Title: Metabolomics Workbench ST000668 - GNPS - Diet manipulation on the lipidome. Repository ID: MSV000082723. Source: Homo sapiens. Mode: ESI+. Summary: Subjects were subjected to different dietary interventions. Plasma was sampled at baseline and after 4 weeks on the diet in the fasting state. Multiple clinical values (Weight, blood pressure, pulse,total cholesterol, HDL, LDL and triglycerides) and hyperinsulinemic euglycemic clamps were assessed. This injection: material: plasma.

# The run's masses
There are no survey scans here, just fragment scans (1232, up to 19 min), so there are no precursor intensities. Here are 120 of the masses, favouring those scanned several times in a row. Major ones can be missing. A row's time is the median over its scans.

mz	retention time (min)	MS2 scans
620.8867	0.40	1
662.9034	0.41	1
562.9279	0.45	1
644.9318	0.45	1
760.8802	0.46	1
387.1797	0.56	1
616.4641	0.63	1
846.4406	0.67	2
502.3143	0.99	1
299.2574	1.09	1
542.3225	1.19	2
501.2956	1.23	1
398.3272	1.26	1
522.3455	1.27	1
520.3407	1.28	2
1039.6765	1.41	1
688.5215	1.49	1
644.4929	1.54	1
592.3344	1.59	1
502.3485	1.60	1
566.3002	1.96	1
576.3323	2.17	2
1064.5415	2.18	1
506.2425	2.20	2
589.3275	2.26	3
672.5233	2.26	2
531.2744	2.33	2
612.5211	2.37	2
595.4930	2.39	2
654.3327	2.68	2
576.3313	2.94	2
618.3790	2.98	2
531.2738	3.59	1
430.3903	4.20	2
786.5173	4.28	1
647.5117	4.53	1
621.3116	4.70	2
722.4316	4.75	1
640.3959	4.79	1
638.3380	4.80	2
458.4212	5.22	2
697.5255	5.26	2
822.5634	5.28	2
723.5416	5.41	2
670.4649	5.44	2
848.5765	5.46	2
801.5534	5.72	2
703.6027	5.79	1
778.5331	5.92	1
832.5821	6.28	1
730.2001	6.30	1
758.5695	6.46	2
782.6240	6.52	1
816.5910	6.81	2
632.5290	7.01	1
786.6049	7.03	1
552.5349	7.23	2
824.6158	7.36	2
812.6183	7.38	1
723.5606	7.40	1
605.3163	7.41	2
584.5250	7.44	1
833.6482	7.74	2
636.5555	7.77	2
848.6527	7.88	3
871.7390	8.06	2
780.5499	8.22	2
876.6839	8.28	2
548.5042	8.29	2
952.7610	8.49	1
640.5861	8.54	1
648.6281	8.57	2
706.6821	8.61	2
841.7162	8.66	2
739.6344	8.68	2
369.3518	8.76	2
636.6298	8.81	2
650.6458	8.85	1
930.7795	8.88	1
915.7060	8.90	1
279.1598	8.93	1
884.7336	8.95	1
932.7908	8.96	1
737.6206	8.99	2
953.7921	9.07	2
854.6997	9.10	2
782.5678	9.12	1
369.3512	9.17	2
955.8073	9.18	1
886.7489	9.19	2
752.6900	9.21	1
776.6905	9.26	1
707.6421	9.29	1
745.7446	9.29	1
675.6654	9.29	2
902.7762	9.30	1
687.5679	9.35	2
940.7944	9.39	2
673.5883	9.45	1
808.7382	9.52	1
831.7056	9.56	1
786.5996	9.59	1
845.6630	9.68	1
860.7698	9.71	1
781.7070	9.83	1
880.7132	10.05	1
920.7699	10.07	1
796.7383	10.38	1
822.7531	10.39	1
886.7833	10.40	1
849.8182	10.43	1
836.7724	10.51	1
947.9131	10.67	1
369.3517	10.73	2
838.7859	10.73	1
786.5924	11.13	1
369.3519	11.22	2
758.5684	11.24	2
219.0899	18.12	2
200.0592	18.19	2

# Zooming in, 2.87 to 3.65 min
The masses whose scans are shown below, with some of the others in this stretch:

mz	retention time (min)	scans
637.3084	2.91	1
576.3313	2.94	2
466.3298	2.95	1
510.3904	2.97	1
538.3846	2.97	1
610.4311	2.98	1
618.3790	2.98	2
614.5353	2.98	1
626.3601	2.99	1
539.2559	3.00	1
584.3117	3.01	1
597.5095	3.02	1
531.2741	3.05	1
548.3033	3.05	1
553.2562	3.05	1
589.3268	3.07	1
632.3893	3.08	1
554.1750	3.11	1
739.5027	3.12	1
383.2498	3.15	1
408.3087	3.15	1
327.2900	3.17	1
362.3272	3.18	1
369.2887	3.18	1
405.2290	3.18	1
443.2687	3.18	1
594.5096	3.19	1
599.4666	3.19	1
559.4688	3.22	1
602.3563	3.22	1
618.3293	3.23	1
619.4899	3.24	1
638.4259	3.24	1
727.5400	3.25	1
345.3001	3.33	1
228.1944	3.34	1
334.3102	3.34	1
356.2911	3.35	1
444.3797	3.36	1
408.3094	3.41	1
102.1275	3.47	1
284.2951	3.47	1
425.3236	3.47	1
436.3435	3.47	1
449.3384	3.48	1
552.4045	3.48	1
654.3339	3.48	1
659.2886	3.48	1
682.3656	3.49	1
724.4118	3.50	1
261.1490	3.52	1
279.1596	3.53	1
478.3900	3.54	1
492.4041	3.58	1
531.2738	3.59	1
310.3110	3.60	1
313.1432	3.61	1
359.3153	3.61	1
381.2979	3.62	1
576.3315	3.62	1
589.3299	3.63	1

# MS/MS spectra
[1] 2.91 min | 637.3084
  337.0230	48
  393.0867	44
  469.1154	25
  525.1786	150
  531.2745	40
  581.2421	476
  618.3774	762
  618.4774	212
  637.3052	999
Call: Ion formula probably C33H51O8P2+. This ion alone may not settle the call.

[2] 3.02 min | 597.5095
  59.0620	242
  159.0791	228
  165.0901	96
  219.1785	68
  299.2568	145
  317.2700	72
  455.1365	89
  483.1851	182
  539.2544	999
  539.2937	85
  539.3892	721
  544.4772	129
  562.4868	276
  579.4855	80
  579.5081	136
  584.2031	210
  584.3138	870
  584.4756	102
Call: Ion formula probably C36H69O6+. This ion alone may not settle the call. Much of the strong signal is not assigned to this ion.

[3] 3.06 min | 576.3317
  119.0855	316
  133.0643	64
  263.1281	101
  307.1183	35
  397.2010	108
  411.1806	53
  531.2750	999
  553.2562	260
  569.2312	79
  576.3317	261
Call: Ranked ion formulas (unconfirmed): C28H51NO9P+ 0.14; C35H46NO6+ 0.13. Mass differences fit C2H7N to 531.2750. Fragments with one fitting formula: 119.0855 C9H11+.

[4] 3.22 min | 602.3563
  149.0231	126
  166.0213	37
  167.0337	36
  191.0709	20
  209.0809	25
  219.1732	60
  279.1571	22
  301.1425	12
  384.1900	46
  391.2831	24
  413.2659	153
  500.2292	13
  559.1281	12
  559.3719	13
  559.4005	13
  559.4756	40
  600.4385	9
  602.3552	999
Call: [M+Na]+ of C34H49N3O5, probably Cn1c(=O)n(Cc2cc(C(C)(C)C)c(O)c(C(C)(C)C)c2)c(=O)n(Cc2cc(C(C)(C)C)c(O)c(C(C)(C)C)c2)c1=O. This scan alone may not settle the call.
Annotated peaks: 602.3552 C34H49N3NaO5+ precursor; 209.0809 C11H13O4+; 191.0709 C11H11O3+; 167.0337 C8H7O4+; 166.0213 C4H5N3NaO3+; 149.0231 C8H5O3+
Possible structures for C34H49N3O5 [M+Na]+ (probability): Cn1c(=O)n(Cc2cc(C(C)(C)C)c(O)c(C(C)(C)C)c2)c(=O)n(Cc2cc(C(C)(C)C)c(O)c(C(C)(C)C)c2)c1=O: 0.71; something else: 0.29

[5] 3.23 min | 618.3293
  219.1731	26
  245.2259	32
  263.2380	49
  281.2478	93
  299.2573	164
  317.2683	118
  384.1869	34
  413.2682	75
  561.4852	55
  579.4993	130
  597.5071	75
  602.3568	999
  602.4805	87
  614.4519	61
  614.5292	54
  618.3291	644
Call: Elutes with scan 4, and the two masses fit one molecule, C34H49N3O5, as [M+Na]+ there and [M+K]+ here. So this ion is probably C34H49KN3O5+.

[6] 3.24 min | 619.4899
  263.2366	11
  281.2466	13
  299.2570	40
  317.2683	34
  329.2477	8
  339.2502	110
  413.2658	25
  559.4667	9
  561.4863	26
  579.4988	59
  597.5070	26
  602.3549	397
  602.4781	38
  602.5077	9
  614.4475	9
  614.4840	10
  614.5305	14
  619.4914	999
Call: Ion formula probably C36H68NaO6+. This ion alone may not settle the call.

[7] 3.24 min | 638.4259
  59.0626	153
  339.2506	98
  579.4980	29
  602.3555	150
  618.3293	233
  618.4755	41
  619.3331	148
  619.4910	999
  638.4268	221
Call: Ion formula probably C36H56N5O5+. This ion alone may not settle the call. Much of the strong signal is not assigned to this ion.

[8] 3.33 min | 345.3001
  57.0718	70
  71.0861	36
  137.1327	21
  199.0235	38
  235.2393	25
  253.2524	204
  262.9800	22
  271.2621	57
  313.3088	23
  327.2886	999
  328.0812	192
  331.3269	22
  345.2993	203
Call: A weak lead: MG 17:0, C20H40O4, [M+H]+.
Annotated peaks: 345.2993 C20H41O4+ precursor; 327.2886 C20H39O3+ (H2O lost); 271.2621 C17H35O2+ (C3H6O2 lost); 253.2524 C17H33O+ (C3H8O3 lost)

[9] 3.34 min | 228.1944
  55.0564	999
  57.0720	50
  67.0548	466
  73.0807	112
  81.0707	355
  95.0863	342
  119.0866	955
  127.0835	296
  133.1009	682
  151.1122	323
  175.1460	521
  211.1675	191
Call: Mass differences fit NH3 to 211.1675. Fragments with one fitting formula: 67.0548 C5H7+.

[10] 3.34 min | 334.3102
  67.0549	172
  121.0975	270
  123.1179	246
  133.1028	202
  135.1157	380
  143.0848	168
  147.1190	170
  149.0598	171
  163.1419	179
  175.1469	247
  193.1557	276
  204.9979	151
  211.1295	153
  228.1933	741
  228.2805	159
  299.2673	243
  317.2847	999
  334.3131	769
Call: The ion is C22H40NO+.

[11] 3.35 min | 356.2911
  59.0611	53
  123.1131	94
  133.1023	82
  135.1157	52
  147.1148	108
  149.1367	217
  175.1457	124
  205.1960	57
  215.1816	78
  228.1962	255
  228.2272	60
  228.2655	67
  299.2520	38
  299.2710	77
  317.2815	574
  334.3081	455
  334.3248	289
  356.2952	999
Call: The ion is C22H39NNaO+. This ion alone may not settle the call.

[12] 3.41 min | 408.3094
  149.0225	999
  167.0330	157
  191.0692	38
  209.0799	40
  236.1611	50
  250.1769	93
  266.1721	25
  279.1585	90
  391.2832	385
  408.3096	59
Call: Likely formula C24H38O4 ([M+NH4]+, ion C24H42NO4+).
Annotated peaks: 408.3096 C24H42NO4+ precursor; 391.2832 C24H39O4+ (NH3 lost); 279.1585 C16H23O4+ (C8H19N lost); 209.0799 C11H13O4+ (C13H29N lost); 167.0330 C8H7O4+; 149.0225 C8H5O3+

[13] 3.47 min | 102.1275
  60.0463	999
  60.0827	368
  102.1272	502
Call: Ion formula probably C6H16N+. Much of the strong signal is not assigned to this ion.

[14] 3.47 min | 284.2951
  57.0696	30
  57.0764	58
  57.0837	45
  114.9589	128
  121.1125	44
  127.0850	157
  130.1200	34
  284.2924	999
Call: The ion is C18H38NO+.

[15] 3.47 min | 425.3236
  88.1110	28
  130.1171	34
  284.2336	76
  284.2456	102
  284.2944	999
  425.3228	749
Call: Ion formula probably C23H46NaO5+. This ion alone may not settle the call.

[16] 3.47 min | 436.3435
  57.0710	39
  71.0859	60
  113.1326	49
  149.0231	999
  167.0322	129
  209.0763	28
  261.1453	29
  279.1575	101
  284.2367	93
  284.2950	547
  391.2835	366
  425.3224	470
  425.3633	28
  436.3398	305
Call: Ion formula probably C26H46NO4+. This scan alone may not settle the call.
Annotated peaks: 436.3398 C26H46NO4+ precursor; 391.2835 C24H39O4+ (C2H7N lost); 284.2950 C18H38NO+ (C8H8O3 lost); 279.1575 C16H23O4+ (C10H23N lost); 149.0231 C8H5O3+; 113.1326 C8H17+; 71.0859 C5H11+

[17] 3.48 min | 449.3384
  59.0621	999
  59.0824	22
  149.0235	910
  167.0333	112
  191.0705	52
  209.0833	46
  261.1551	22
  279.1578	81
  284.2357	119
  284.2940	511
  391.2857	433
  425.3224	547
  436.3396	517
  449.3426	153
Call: The ion is C26H45N2O4+. This ion alone may not settle the call.
Annotated peaks: 391.2857 C24H39O4+ (C2H6N2 lost); 284.2940 C18H38NO+ (C8H7NO3 lost); 284.2357 C20H30N+ (C6H15NO4 lost); 279.1578 C16H23O4+ (C10H22N2 lost); 191.0705 C11H11O3+; 167.0333 C8H7O4+; 149.0235 C8H5O3+

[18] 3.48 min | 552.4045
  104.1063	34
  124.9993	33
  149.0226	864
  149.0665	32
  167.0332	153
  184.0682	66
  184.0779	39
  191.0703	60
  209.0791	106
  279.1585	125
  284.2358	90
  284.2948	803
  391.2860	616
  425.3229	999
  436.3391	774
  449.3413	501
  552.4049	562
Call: The ion is C28H59NO7P+. This scan alone may not settle the call.
Annotated peaks: 552.4049 C28H59NO7P+ precursor; 284.2948 C18H38NO+; 284.2358 C20H30N+; 279.1585 C16H23O4+; 209.0791 C11H13O4+; 191.0703 C11H11O3+; 167.0332 C8H7O4+; 149.0226 C8H5O3+

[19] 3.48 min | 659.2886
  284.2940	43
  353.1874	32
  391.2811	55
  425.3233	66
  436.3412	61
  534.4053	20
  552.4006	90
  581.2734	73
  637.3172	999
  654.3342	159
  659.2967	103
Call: Ion formula probably C33H50NaO8P2+. Much of the strong signal is not assigned to this ion.

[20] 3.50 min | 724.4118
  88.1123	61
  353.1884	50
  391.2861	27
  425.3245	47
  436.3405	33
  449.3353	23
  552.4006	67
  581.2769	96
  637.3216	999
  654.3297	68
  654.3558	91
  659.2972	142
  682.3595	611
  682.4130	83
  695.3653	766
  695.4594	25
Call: Mass differences fit C3H6 to 682.3595. Fragments with one fitting formula: 88.1123 C5H14N+.

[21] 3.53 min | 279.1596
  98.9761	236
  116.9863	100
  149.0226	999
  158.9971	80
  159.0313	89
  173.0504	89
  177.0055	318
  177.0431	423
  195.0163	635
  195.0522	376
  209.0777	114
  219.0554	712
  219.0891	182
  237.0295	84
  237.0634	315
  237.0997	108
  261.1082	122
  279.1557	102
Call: Likely formula C16H22O4 ([M+H]+, ion C16H23O4+). Much of the strong signal is not assigned to this ion.

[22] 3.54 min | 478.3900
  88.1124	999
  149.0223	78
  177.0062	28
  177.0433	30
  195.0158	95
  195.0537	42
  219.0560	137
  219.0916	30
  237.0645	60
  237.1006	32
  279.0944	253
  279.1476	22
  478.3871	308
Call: Ion formula probably C29H52NO4+. This scan alone may not settle the call.
Annotated peaks: 478.3871 C29H52NO4+ precursor; 149.0223 C8H5O3+; 88.1124 C5H14N+

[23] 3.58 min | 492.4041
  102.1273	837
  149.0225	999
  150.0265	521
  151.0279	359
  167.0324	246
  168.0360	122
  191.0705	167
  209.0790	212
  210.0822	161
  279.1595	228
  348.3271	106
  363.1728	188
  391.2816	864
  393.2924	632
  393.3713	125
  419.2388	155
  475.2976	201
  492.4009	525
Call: Ion formula probably C30H54NO4+.
Annotated peaks: 492.4009 C30H54NO4+ precursor; 393.3713 C26H49O2+ (C4H5NO2 lost); 391.2816 C24H39O4+ (C6H15N lost); 348.3271 C23H42NO+ (C7H12O3 lost); 279.1595 C16H23O4+; 209.0790 C11H13O4+; 191.0705 C11H11O3+; 167.0324 C8H7O4+; 149.0225 C8H5O3+

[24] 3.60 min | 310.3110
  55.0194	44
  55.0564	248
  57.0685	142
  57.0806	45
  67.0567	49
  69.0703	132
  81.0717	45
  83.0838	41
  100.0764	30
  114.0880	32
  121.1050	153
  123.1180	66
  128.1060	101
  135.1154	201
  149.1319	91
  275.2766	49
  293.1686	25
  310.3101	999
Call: Ion formula probably C20H40NO+.
Annotated peaks: 310.3101 C20H40NO+ precursor; 149.1319 C11H17+; 135.1154 C10H15+; 128.1060 C7H14NO+ (C13H26 lost); 123.1180 C9H15+ (C11H25NO lost); 100.0764 C5H10NO+; 69.0703 C5H9+; 57.0685 C4H9+

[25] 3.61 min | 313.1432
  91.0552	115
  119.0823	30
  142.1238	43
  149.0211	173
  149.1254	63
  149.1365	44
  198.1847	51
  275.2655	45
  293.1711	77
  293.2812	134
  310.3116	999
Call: The ion is C19H21O4+. This scan alone may not settle the call. Much of the strong signal is not assigned to this ion.

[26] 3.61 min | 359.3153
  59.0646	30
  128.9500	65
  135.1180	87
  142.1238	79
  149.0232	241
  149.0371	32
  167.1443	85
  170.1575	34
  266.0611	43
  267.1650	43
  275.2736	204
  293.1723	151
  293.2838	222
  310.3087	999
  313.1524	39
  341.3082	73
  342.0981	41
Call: Ion formula probably C21H43O4+.

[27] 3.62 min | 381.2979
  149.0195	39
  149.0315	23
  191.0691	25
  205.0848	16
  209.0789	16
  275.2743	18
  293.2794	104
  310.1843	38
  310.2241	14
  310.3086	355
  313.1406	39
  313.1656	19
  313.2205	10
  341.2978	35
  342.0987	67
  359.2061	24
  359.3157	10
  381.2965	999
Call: The ion is C21H42NaO4+. This ion alone may not settle the call.

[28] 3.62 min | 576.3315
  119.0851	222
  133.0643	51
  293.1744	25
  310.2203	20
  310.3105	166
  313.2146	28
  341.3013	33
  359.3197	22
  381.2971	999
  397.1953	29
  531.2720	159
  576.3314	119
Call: Mass differences fit C2H7N to 531.2720. Fragments with one fitting formula: 119.0851 C9H11+.

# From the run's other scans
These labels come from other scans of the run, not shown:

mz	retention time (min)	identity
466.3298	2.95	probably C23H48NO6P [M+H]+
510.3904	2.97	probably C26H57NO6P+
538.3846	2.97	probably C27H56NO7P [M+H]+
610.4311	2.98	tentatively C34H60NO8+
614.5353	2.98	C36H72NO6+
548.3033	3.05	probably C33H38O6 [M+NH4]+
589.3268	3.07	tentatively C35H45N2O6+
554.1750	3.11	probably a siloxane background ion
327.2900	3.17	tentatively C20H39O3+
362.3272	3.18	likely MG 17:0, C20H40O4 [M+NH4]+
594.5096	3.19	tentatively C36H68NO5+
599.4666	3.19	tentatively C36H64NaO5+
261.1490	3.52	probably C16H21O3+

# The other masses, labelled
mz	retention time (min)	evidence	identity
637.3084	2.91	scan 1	tentatively C33H51O8P2+
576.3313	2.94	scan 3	unlabelled
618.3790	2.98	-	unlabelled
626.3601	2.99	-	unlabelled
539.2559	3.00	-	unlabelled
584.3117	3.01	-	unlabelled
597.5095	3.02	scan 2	tentatively C36H69O6+ (the spectrum may be mixed)
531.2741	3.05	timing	probably [M+H]+ of the molecule that gives 548.3033 (C33H38O6)
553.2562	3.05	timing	probably [M+Na]+ of the molecule that gives 548.3033 (C33H38O6)
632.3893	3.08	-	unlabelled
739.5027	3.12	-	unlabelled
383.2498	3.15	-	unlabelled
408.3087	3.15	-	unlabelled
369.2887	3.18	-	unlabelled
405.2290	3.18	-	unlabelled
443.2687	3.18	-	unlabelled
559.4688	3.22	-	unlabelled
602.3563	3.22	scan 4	likely Cn1c(=O)n(Cc2cc(C(C)(C)C)c(O)c(C(C)(C)C)c2)c(=O)n(Cc2cc(C(C)(C)C)c(O)c(C(C)(C)C)c2)c1=O, C34H49N3O5 [M+Na]+, usually a lab contaminant
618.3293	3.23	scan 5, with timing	probably [M+K]+ of the molecule that gives 602.3563 (C34H49N3O5), usually a lab contaminant
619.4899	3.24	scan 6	tentatively C36H68NaO6+
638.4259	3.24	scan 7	tentatively C36H56N5O5+ (the spectrum may be mixed)
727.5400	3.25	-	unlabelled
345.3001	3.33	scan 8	tentatively MG 17:0, C20H40O4 [M+H]+
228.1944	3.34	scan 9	unlabelled
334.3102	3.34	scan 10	probably C22H40NO+
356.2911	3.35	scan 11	probably C22H39NNaO+
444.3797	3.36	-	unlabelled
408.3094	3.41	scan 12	probably C24H38O4 [M+NH4]+
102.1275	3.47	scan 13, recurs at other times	tentatively C6H16N+ (the spectrum may be mixed) (perhaps background, or a peak's tail)
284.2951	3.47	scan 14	probably C18H38NO+
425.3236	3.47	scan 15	tentatively C23H46NaO5+
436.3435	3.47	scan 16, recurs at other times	tentatively C26H46NO4+ (perhaps background, or a peak's tail)
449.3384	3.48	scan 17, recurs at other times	probably C26H45N2O4+ (perhaps background, or a peak's tail)
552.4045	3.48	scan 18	probably C28H59NO7P+
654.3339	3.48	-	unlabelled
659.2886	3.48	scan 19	tentatively C33H50NaO8P2+ (the spectrum may be mixed)
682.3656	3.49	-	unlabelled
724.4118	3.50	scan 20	unlabelled
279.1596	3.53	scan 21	probably C16H22O4 [M+H]+ (the spectrum may be mixed)
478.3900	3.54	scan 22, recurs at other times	tentatively C29H52NO4+ (perhaps background, or a peak's tail)
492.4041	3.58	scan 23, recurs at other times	tentatively C30H54NO4+ (perhaps background, or a peak's tail)
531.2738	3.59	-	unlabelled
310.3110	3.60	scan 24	tentatively C20H40NO+
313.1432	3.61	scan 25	probably C19H21O4+ (the spectrum may be mixed)
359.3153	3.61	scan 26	tentatively C21H43O4+
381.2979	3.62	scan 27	probably C21H42NaO4+
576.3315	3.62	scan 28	unlabelled
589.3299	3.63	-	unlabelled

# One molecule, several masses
- At 3.05 min, 3 masses probably come from one molecule, C33H38O6: 548.3033 [M+NH4]+, 531.2741 [M+H]+ and 553.2562 [M+Na]+.
- At 3.22 min, 2 masses probably come from one molecule, likely Cn1c(=O)n(Cc2cc(C(C)(C)C)c(O)c(C(C)(C)C)c2)c(=O)n(Cc2cc(C(C)(C)C)c(O)c(C(C)(C)C)c2)c1=O (C34H49N3O5), usually a lab contaminant: 602.3563 [M+Na]+ and 618.3293 [M+K]+.